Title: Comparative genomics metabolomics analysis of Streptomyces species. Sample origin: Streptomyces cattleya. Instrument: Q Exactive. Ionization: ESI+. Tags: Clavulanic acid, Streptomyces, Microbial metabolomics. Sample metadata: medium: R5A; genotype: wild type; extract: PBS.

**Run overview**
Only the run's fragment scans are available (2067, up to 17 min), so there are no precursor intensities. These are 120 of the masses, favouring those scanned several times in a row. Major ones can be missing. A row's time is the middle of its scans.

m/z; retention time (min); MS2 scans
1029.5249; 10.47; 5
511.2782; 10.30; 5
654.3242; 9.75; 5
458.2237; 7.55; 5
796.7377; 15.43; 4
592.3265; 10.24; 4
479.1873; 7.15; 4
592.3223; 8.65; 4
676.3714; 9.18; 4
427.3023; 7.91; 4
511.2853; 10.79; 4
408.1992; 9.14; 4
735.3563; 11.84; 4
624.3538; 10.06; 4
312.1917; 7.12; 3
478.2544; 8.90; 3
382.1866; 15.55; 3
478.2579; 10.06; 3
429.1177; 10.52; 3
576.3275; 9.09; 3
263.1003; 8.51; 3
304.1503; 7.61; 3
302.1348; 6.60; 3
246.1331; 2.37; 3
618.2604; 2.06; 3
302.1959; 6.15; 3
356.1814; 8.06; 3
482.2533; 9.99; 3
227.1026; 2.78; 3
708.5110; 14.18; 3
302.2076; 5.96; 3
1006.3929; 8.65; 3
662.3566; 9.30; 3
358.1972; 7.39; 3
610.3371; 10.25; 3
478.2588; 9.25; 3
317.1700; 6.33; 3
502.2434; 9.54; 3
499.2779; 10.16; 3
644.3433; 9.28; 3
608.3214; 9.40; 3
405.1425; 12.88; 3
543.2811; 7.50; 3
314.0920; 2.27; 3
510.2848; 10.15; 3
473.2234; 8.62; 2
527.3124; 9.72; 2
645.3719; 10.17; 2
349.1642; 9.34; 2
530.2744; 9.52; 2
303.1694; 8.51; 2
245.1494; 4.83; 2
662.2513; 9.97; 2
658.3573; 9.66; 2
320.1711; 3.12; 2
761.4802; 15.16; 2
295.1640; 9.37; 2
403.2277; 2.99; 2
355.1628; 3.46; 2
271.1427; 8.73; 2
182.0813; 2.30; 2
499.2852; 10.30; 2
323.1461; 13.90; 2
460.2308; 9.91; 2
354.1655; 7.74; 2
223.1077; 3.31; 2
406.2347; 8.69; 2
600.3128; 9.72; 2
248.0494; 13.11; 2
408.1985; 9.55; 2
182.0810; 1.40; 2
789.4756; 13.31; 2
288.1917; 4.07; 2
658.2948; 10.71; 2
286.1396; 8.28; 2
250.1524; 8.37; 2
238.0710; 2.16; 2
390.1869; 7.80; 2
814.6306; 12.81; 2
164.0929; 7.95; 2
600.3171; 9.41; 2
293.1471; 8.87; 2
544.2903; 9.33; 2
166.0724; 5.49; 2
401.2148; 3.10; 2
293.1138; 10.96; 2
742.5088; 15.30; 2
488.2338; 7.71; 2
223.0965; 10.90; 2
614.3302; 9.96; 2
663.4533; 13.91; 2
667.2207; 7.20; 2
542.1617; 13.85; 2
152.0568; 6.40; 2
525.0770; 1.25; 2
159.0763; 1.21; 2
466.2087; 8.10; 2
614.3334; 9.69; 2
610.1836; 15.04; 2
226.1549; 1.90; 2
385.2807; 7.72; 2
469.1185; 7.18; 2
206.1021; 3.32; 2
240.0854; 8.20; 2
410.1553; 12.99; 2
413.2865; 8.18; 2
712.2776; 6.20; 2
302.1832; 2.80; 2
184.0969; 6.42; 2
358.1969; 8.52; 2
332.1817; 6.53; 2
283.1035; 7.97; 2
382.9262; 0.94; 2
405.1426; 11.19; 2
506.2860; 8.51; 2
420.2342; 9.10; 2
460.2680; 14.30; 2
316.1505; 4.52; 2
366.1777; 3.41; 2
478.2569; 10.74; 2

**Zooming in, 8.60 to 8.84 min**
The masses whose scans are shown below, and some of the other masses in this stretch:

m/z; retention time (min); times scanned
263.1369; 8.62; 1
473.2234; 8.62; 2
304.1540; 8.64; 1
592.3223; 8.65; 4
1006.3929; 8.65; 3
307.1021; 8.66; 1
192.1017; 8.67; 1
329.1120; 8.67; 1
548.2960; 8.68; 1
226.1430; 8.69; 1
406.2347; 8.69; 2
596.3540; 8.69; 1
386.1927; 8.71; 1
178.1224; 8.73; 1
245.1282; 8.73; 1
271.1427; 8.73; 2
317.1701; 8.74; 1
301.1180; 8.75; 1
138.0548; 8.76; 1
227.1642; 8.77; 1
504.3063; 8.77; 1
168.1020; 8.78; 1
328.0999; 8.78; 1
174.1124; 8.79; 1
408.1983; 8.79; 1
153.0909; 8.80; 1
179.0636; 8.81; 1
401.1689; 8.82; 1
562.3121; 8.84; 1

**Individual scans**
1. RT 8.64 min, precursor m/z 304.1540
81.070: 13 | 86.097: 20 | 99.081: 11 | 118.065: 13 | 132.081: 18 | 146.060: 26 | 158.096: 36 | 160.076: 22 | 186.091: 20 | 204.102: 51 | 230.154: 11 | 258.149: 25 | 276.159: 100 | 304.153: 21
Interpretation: C17H22NO4+; most likely C17H21NO4 as [M+H]+. No structure assigned. (p = 0.72).
Peak formulas, by exact mass:
  81.070 C6H9+
  86.097 C5H12N+
  99.081 C6H11O+
  118.065 C8H8N+
  132.081 C9H10N+
  146.060 C9H8NO+
  158.096 C11H12N+
  160.076 C10H10NO+
  186.091 C12H12NO+
  204.102 C12H14NO2+
  230.154 C15H20NO+ loss of C2H2O3
  258.149 C16H20NO2+ loss of CH2O2
  276.159 C16H22NO3+ loss of CO
  304.153 precursor

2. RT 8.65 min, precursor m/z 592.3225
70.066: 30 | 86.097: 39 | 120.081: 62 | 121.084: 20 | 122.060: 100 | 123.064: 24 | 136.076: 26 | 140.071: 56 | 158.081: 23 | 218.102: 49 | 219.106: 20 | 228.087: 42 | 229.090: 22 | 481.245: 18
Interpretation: Fragments with one fitting formula: 158.081 C7H12NO3+, 140.071 C7H10NO2+, 136.076 C8H10NO+, 122.060 C7H8NO+, 120.081 C8H10N+, 86.097 C5H12N+, 70.066 C4H8N+. No confident formula. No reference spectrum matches.

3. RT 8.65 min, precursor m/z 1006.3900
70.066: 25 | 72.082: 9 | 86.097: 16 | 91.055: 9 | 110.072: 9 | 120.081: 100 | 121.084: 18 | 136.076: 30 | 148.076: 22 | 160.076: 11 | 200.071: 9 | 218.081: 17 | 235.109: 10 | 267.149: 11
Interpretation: Fragments with one fitting formula: 136.076 C8H10NO+, 120.081 C8H10N+, 110.072 C5H8N3+, 91.055 C7H7+, 86.097 C5H12N+. No confident formula. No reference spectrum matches.

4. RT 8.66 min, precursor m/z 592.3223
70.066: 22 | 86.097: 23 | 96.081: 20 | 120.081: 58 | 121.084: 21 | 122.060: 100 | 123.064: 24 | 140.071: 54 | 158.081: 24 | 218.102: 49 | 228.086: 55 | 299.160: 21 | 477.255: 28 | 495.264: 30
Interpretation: Fragments with one fitting formula: 158.081 C7H12NO3+, 140.071 C7H10NO2+, 122.060 C7H8NO+, 120.081 C8H10N+, 96.081 C6H10N+, 86.097 C5H12N+, 70.066 C4H8N+. No confident formula. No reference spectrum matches.

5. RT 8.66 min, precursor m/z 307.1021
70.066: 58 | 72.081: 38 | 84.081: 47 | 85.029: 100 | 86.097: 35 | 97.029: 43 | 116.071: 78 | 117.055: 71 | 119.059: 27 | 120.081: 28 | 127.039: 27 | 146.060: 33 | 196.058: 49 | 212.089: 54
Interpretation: Mass differences fit C6H12O6 to 127.039. Fragments with one fitting formula: 127.039 C6H7O3+, 120.081 C8H10N+, 117.055 C5H9O3+, 116.071 C5H10NO2+, 97.029 C5H5O2+, 86.097 C5H12N+, 85.029 C4H5O2+, 84.081 C5H10N+, 72.081 C4H10N+. No confident formula. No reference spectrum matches.

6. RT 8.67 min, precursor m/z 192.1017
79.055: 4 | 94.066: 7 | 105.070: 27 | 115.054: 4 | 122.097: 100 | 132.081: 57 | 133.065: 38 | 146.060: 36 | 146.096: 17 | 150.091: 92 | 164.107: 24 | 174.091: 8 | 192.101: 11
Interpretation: Ion formula C11H14NO2+; adduct and structure open. (p = 1.00).
Peak formulas, by exact mass:
  79.055 C6H7+
  94.066 C6H8N+ loss of C5H6O2
  105.070 C8H9+ loss of C3H5NO2
  115.054 C9H7+ loss of C2H7NO2
  122.097 C8H12N+ loss of C3H2O2
  132.081 C9H10N+ loss of C2H4O2
  133.065 C9H9O+ loss of C2H5NO
  146.060 C9H8NO+ loss of C2H6O
  146.096 C10H12N+ loss of CH2O2
  150.091 C9H12NO+ loss of C2H2O
  164.107 C10H14NO+ loss of CO
  174.091 C11H12NO+ loss of H2O
  192.101 precursor

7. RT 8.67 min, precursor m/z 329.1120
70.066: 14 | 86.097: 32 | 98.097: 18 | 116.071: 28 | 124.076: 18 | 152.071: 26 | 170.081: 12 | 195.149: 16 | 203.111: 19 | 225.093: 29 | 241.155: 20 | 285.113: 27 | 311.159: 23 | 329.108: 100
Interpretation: Fragments with one fitting formula: 152.071 C8H10NO2+, 124.076 C7H10NO+, 116.071 C5H10NO2+, 98.097 C6H12N+, 86.097 C5H12N+, 70.066 C4H8N+. No confident formula. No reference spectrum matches.

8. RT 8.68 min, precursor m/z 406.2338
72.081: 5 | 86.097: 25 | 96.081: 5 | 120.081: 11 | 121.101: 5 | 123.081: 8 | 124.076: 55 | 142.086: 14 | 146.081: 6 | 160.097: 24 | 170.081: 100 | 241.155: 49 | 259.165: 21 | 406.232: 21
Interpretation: Tentative formulas, best first: C21H32N3O5+, score 0.68. If right, neutral C21H31N3O5, [M+H]+. Under C21H32N3O5+: assigned ions: 259.165 C12H23N2O4+, 241.155 C12H21N2O3+, 170.081 C8H12NO3+, 160.097 C7H14NO3+, 146.081 C6H12NO3+, 142.086 C7H12NO2+, 124.076 C7H10NO+, 123.081 C8H11O+, 121.101 C9H13+, 120.081 C8H10N+, 96.081 C6H10N+, 86.097 C5H12N+, 72.081 C4H10N+. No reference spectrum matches.

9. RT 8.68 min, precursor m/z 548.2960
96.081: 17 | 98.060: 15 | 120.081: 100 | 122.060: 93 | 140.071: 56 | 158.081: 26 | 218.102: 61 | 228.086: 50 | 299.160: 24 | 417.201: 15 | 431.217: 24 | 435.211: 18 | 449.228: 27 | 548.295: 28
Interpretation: [M+H]+ of C28H41N3O8; a weak lead is Detoxin D1, CCC(C)C(=O)NC(Cc1ccccc1)C(=O)OC(CC(=O)O)C1C(OC(C)=O)CCN1C(=O)C(N)C(C)C or something close to it. (p = 0.52). Likely class: Peptidomimetics.
Possible structures for C28H41N3O8 [M+H]+ (probability):
  Detoxin D1, CCC(C)C(=O)NC(Cc1ccccc1)C(=O)OC(CC(=O)O)C1C(OC(C)=O)CCN1C(=O)C(N)C(C)C (0.14)
  something else (0.86)
Peak formulas, by exact mass:
  96.081 C6H10N+
  98.060 C5H8NO+
  120.081 C8H10N+
  122.060 C7H8NO+
  140.071 C7H10NO2+
  158.081 C7H12NO3+
  218.102 C9H16NO5+
  228.086 C10H14NO5+
  299.160 C14H23N2O5+
  431.217 C23H31N2O6+
  449.228 C23H33N2O7+ loss of C5H9NO
  548.295 precursor

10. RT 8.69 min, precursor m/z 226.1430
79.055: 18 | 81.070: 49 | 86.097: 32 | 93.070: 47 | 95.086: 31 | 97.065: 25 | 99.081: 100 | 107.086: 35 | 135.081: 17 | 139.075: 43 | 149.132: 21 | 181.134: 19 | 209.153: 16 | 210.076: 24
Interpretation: Best ion formula, uncertain: C12H20NO3+. (p = 0.68).
Peak formulas, by exact mass:
  79.055 C6H7+
  81.070 C6H9+
  86.097 C5H12N+
  93.070 C7H9+
  95.086 C7H11+
  97.065 C6H9O+
  99.081 C6H11O+
  107.086 C8H11+
  135.081 C9H11O+ loss of C3H9NO2
  139.075 C8H11O2+ loss of C4H9NO
  149.132 C11H17+ loss of CH3NO3

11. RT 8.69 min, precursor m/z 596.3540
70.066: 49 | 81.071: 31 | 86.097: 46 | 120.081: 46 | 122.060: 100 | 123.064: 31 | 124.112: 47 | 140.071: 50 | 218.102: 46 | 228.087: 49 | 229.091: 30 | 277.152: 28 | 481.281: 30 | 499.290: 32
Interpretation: Fragments with one fitting formula: 140.071 C7H10NO2+, 124.112 C8H14N+, 122.060 C7H8NO+, 120.081 C8H10N+, 86.097 C5H12N+, 81.071 C6H9+. No confident formula. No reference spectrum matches.

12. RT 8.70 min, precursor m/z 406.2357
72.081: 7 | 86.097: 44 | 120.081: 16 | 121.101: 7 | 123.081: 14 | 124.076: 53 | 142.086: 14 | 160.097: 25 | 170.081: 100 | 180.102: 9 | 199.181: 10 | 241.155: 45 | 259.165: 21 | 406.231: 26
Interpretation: Fragments with one fitting formula: 170.081 C8H12NO3+, 160.097 C7H14NO3+, 142.086 C7H12NO2+, 124.076 C7H10NO+, 123.081 C8H11O+, 121.101 C9H13+, 120.081 C8H10N+, 86.097 C5H12N+, 72.081 C4H10N+. No confident formula. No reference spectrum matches.

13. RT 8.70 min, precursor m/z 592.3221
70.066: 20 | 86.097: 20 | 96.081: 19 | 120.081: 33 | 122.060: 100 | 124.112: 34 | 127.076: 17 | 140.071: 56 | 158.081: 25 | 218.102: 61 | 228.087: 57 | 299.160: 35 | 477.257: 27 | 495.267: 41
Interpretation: Fragments with one fitting formula: 158.081 C7H12NO3+, 140.071 C7H10NO2+, 127.076 C7H11O2+, 124.112 C8H14N+, 122.060 C7H8NO+, 120.081 C8H10N+, 96.081 C6H10N+, 86.097 C5H12N+, 70.066 C4H8N+. No confident formula. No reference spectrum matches.

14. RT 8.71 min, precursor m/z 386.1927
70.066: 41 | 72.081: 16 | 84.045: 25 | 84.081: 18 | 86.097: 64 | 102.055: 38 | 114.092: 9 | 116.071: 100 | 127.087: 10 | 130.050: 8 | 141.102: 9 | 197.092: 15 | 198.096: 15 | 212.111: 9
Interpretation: C17H28N3O7+; most likely C17H27N3O7 as [M+H]+. No structure assigned. (p = 0.79). Likely class: Carboxylic acids and derivatives.
Peak formulas, by exact mass:
  70.066 C4H8N+
  72.081 C4H10N+
  84.045 C4H6NO+
  84.081 C5H10N+
  86.097 C5H12N+
  102.055 C4H8NO2+
  114.092 C6H12NO+
  116.071 C5H10NO2+
  127.087 C6H11N2O+
  130.050 C5H8NO3+
  141.102 C7H13N2O+
  197.092 C9H13N2O3+

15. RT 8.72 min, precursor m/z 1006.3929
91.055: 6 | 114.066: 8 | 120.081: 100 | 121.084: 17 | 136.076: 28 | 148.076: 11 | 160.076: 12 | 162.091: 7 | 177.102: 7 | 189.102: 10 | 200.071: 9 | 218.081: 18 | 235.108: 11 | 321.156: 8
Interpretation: Fragments with one fitting formula: 162.091 C10H12NO+, 160.076 C10H10NO+, 136.076 C8H10NO+, 120.081 C8H10N+, 114.066 C4H8N3O+, 91.055 C7H7+. No confident formula. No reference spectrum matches.

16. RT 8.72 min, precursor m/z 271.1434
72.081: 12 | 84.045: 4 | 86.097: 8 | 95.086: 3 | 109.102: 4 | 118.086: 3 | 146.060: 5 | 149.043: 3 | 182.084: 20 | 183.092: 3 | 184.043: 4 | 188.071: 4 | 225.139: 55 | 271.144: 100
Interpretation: C16H19N2O2+; most likely C16H18N2O2 as [M+H]+. No structure assigned. (p = 0.76).
Peak formulas, by exact mass:
  72.081 C4H10N+
  84.045 C4H6NO+
  86.097 C5H12N+
  95.086 C7H11+
  109.102 C8H13+
  118.086 C5H12NO2+
  146.060 C9H8NO+
  182.084 C12H10N2+•
  183.092 C12H11N2+ loss of C4H8O2
  188.071 C11H10NO2+ loss of C5H9N
  225.139 C15H17N2+ loss of CH2O2
  271.144 precursor

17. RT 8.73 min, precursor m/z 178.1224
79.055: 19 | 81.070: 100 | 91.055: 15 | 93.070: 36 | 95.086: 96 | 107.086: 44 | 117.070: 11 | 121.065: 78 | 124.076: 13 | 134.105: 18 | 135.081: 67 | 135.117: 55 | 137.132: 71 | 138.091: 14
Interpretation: Best ion formula, uncertain: C11H16NO+. (p = 0.65).
Peak formulas, by exact mass:
  79.055 C6H7+ loss of C5H9NO
  81.070 C6H9+ loss of C5H7NO
  91.055 C7H7+ loss of C4H9NO
  93.070 C7H9+ loss of C4H7NO
  95.086 C7H11+ loss of C4H5NO
  107.086 C8H11+ loss of C3H5NO
  117.070 C9H9+ loss of C2H7NO
  121.065 C8H9O+ loss of C3H7N
  124.076 C7H10NO+ loss of C4H6
  135.081 C9H11O+ loss of C2H5N
  135.117 C10H15+ loss of HNCO
  138.091 C8H12NO+ loss of C3H4

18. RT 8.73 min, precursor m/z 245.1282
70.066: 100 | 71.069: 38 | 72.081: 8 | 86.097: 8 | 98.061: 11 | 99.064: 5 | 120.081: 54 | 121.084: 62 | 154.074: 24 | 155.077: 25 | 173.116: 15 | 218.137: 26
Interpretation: Likely cyclo(L-Phe-D-Pro), O=C1NC(Cc2ccccc2)C(=O)N2CCCC12 or a close isomer (C14H16N2O2, [M+H]+). (p = 0.86). Likely class: Carboxylic acids and derivatives.
Peak formulas, by exact mass:
  70.066 C4H8N+
  72.081 C4H10N+
  86.097 C5H12N+
  98.061 C5H8NO+
  120.081 C8H10N+
  154.074 C7H10N2O2+•

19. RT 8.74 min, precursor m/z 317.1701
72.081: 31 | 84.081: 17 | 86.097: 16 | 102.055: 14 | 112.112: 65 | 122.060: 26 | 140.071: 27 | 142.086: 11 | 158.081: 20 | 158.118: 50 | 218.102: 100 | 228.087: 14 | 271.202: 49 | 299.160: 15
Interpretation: Mass differences fit H2O to 299.160. Tentative formulas, best first: C14H25N2O6+, score 0.88. If right, neutral C14H24N2O6, [M+H]+. Under C14H25N2O6+: fragments: 299.160 C14H23N2O5+, 228.087 C10H14NO5+, 218.102 C9H16NO5+, 158.118 C8H16NO2+, 158.081 C7H12NO3+, 142.086 C7H12NO2+, 140.071 C7H10NO2+, 122.060 C7H8NO+, 112.112 C7H14N+, 102.055 C4H8NO2+, 86.097 C5H12N+, 84.081 C5H10N+, 72.081 C4H10N+. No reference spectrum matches.

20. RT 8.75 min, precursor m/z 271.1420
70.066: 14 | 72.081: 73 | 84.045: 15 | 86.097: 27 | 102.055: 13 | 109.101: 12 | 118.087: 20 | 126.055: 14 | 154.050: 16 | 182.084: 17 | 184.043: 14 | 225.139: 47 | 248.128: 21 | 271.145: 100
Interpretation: C16H19N2O2+; most likely C16H18N2O2 as [M+H]+. No structure assigned. (p = 0.73).
Peak formulas, by exact mass:
  70.066 C4H8N+
  72.081 C4H10N+
  84.045 C4H6NO+
  86.097 C5H12N+
  102.055 C4H8NO2+
  109.101 C8H13+
  118.087 C5H12NO2+
  126.055 C6H8NO2+
  182.084 C12H10N2+•
  225.139 C15H17N2+ loss of CH2O2
  271.145 precursor

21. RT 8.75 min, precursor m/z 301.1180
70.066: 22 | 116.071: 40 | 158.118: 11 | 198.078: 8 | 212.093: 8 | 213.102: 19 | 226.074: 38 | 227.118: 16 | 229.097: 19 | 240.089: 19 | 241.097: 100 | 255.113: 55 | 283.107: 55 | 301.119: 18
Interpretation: C16H17N2O4+; most likely C16H16N2O4 as [M+H]+. No structure assigned. (p = 0.87).
Possible structures for C16H16N2O4 [M+H]+ (probability):
  C=CC1=C(C)C(=CC2=NC(=O)C(CCC(=O)O)=C2C)NC1=O (0.15)
  something else (0.85)
Peak formulas, by exact mass:
  70.066 C4H8N+
  116.071 C5H10NO2+
  212.093 C10H14NO4+ loss of C6H3N
  213.102 C13H13N2O+ loss of C3H4O3
  226.074 C13H10N2O2+•
  227.118 C14H15N2O+ loss of C2H2O3
  229.097 C13H13N2O2+ loss of C3H4O2
  240.089 C14H12N2O2+•
  241.097 C14H13N2O2+ loss of C2H4O2
  255.113 C15H15N2O2+ loss of CH2O2
  283.107 C16H15N2O3+ loss of H2O
  301.119 precursor

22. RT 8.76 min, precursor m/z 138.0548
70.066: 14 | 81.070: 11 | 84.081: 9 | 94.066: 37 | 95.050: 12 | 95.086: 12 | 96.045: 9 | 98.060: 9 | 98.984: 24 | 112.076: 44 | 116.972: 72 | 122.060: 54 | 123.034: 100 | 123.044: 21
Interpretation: Ion formula C7H8NO2+; adduct and structure open. Some main peaks are unassigned, so the spectrum may be mixed.

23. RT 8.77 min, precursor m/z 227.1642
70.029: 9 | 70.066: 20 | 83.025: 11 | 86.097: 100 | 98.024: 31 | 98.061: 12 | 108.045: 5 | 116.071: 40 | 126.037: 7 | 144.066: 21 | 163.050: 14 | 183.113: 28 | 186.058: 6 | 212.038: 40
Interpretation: No confident formula. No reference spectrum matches.

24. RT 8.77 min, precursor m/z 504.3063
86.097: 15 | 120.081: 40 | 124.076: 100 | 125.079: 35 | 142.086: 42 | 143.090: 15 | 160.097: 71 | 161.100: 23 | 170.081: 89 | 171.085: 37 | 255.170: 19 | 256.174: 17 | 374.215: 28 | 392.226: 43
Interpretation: C27H42N3O6+; most likely C27H41N3O6 as [M+H]+. No structure assigned. (p = 0.82).
Peak formulas, by exact mass:
  86.097 C5H12N+
  120.081 C8H10N+
  124.076 C7H10NO+
  142.086 C7H12NO2+
  160.097 C7H14NO3+
  170.081 C8H12NO3+
  255.170 C13H23N2O3+

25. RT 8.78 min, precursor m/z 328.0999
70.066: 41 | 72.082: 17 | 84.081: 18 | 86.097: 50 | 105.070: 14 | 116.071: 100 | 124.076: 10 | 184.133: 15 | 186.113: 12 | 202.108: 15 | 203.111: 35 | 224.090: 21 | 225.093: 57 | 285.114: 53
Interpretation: Fragments with one fitting formula: 124.076 C7H10NO+, 116.071 C5H10NO2+, 105.070 C8H9+, 86.097 C5H12N+, 84.081 C5H10N+, 72.082 C4H10N+. No confident formula. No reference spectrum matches.

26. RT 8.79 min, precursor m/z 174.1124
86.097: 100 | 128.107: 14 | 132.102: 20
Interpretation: [M+H]+ of C8H15NO3; a weak lead is N-acetyl-l-leucine, CC(=O)NC(CC(C)C)C(=O)O or something close to it. (p = 0.57).
Peak formulas, by exact mass:
  86.097 C5H12N+ loss of C3H4O3
  128.107 C7H14NO+ loss of CH2O2
  132.102 C6H14NO2+ loss of C2H2O

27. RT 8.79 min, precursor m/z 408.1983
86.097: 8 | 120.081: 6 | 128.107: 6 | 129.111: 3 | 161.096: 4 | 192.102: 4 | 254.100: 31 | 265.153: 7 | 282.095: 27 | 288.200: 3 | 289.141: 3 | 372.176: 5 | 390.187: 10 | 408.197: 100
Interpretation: Mass differences fit H2O to 390.187. Fragments with one fitting formula: 128.107 C7H14NO+, 120.081 C8H10N+, 86.097 C5H12N+. No confident formula. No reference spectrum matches.

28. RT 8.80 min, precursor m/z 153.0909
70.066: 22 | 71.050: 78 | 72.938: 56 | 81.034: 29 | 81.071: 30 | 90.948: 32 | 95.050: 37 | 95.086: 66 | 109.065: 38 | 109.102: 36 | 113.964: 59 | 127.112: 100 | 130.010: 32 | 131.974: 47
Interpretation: Mass differences fit CO2 to 109.102. Fragments with one fitting formula: 109.102 C8H13+, 109.065 C7H9O+, 95.086 C7H11+, 95.050 C6H7O+, 81.071 C6H9+, 81.034 C5H5O+. No confident formula. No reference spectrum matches.

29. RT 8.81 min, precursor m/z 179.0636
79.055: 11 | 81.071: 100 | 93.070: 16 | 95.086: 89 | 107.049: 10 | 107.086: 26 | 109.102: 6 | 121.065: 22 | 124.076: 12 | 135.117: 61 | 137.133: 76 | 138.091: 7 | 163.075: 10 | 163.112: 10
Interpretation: Fragments with one fitting formula: 93.070 C7H9+, 79.055 C6H7+. No confident formula. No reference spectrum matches.

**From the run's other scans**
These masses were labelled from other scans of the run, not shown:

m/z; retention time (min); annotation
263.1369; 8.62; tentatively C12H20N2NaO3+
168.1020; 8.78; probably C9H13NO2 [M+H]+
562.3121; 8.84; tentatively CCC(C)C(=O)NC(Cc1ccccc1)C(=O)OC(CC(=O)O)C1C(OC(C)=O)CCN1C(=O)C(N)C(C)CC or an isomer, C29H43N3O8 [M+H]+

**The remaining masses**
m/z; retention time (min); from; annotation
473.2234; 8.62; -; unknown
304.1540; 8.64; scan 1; probably C17H21NO4 [M+H]+
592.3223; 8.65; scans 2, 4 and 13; unknown
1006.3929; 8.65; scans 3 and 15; unknown
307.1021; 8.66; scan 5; unknown
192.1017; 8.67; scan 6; C11H14NO2+
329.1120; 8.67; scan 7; unknown
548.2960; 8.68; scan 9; tentatively Detoxin D1 or an isomer, C28H41N3O8 [M+H]+
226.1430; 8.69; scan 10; tentatively C12H20NO3+
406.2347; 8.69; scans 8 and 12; unknown
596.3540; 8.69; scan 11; unknown
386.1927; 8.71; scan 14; probably C17H27N3O7 [M+H]+
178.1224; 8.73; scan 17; tentatively C11H16NO+
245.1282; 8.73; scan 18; likely cyclo(L-Phe-D-Pro) or an isomer, C14H16N2O2 [M+H]+
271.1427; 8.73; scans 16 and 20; probably C16H18N2O2 [M+H]+
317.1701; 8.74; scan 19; unknown
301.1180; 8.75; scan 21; probably C16H16N2O4 [M+H]+
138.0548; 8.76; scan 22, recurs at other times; probably C7H8NO2+ (the spectrum may be mixed) (perhaps background, or a peak's tail)
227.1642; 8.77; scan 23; unknown
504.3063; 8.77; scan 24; probably C27H41N3O6 [M+H]+
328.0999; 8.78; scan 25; unknown
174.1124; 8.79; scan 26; tentatively N-acetyl-l-leucine or an isomer, C8H15NO3 [M+H]+
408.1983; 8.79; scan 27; unknown
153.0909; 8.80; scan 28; unknown
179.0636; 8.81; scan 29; unknown
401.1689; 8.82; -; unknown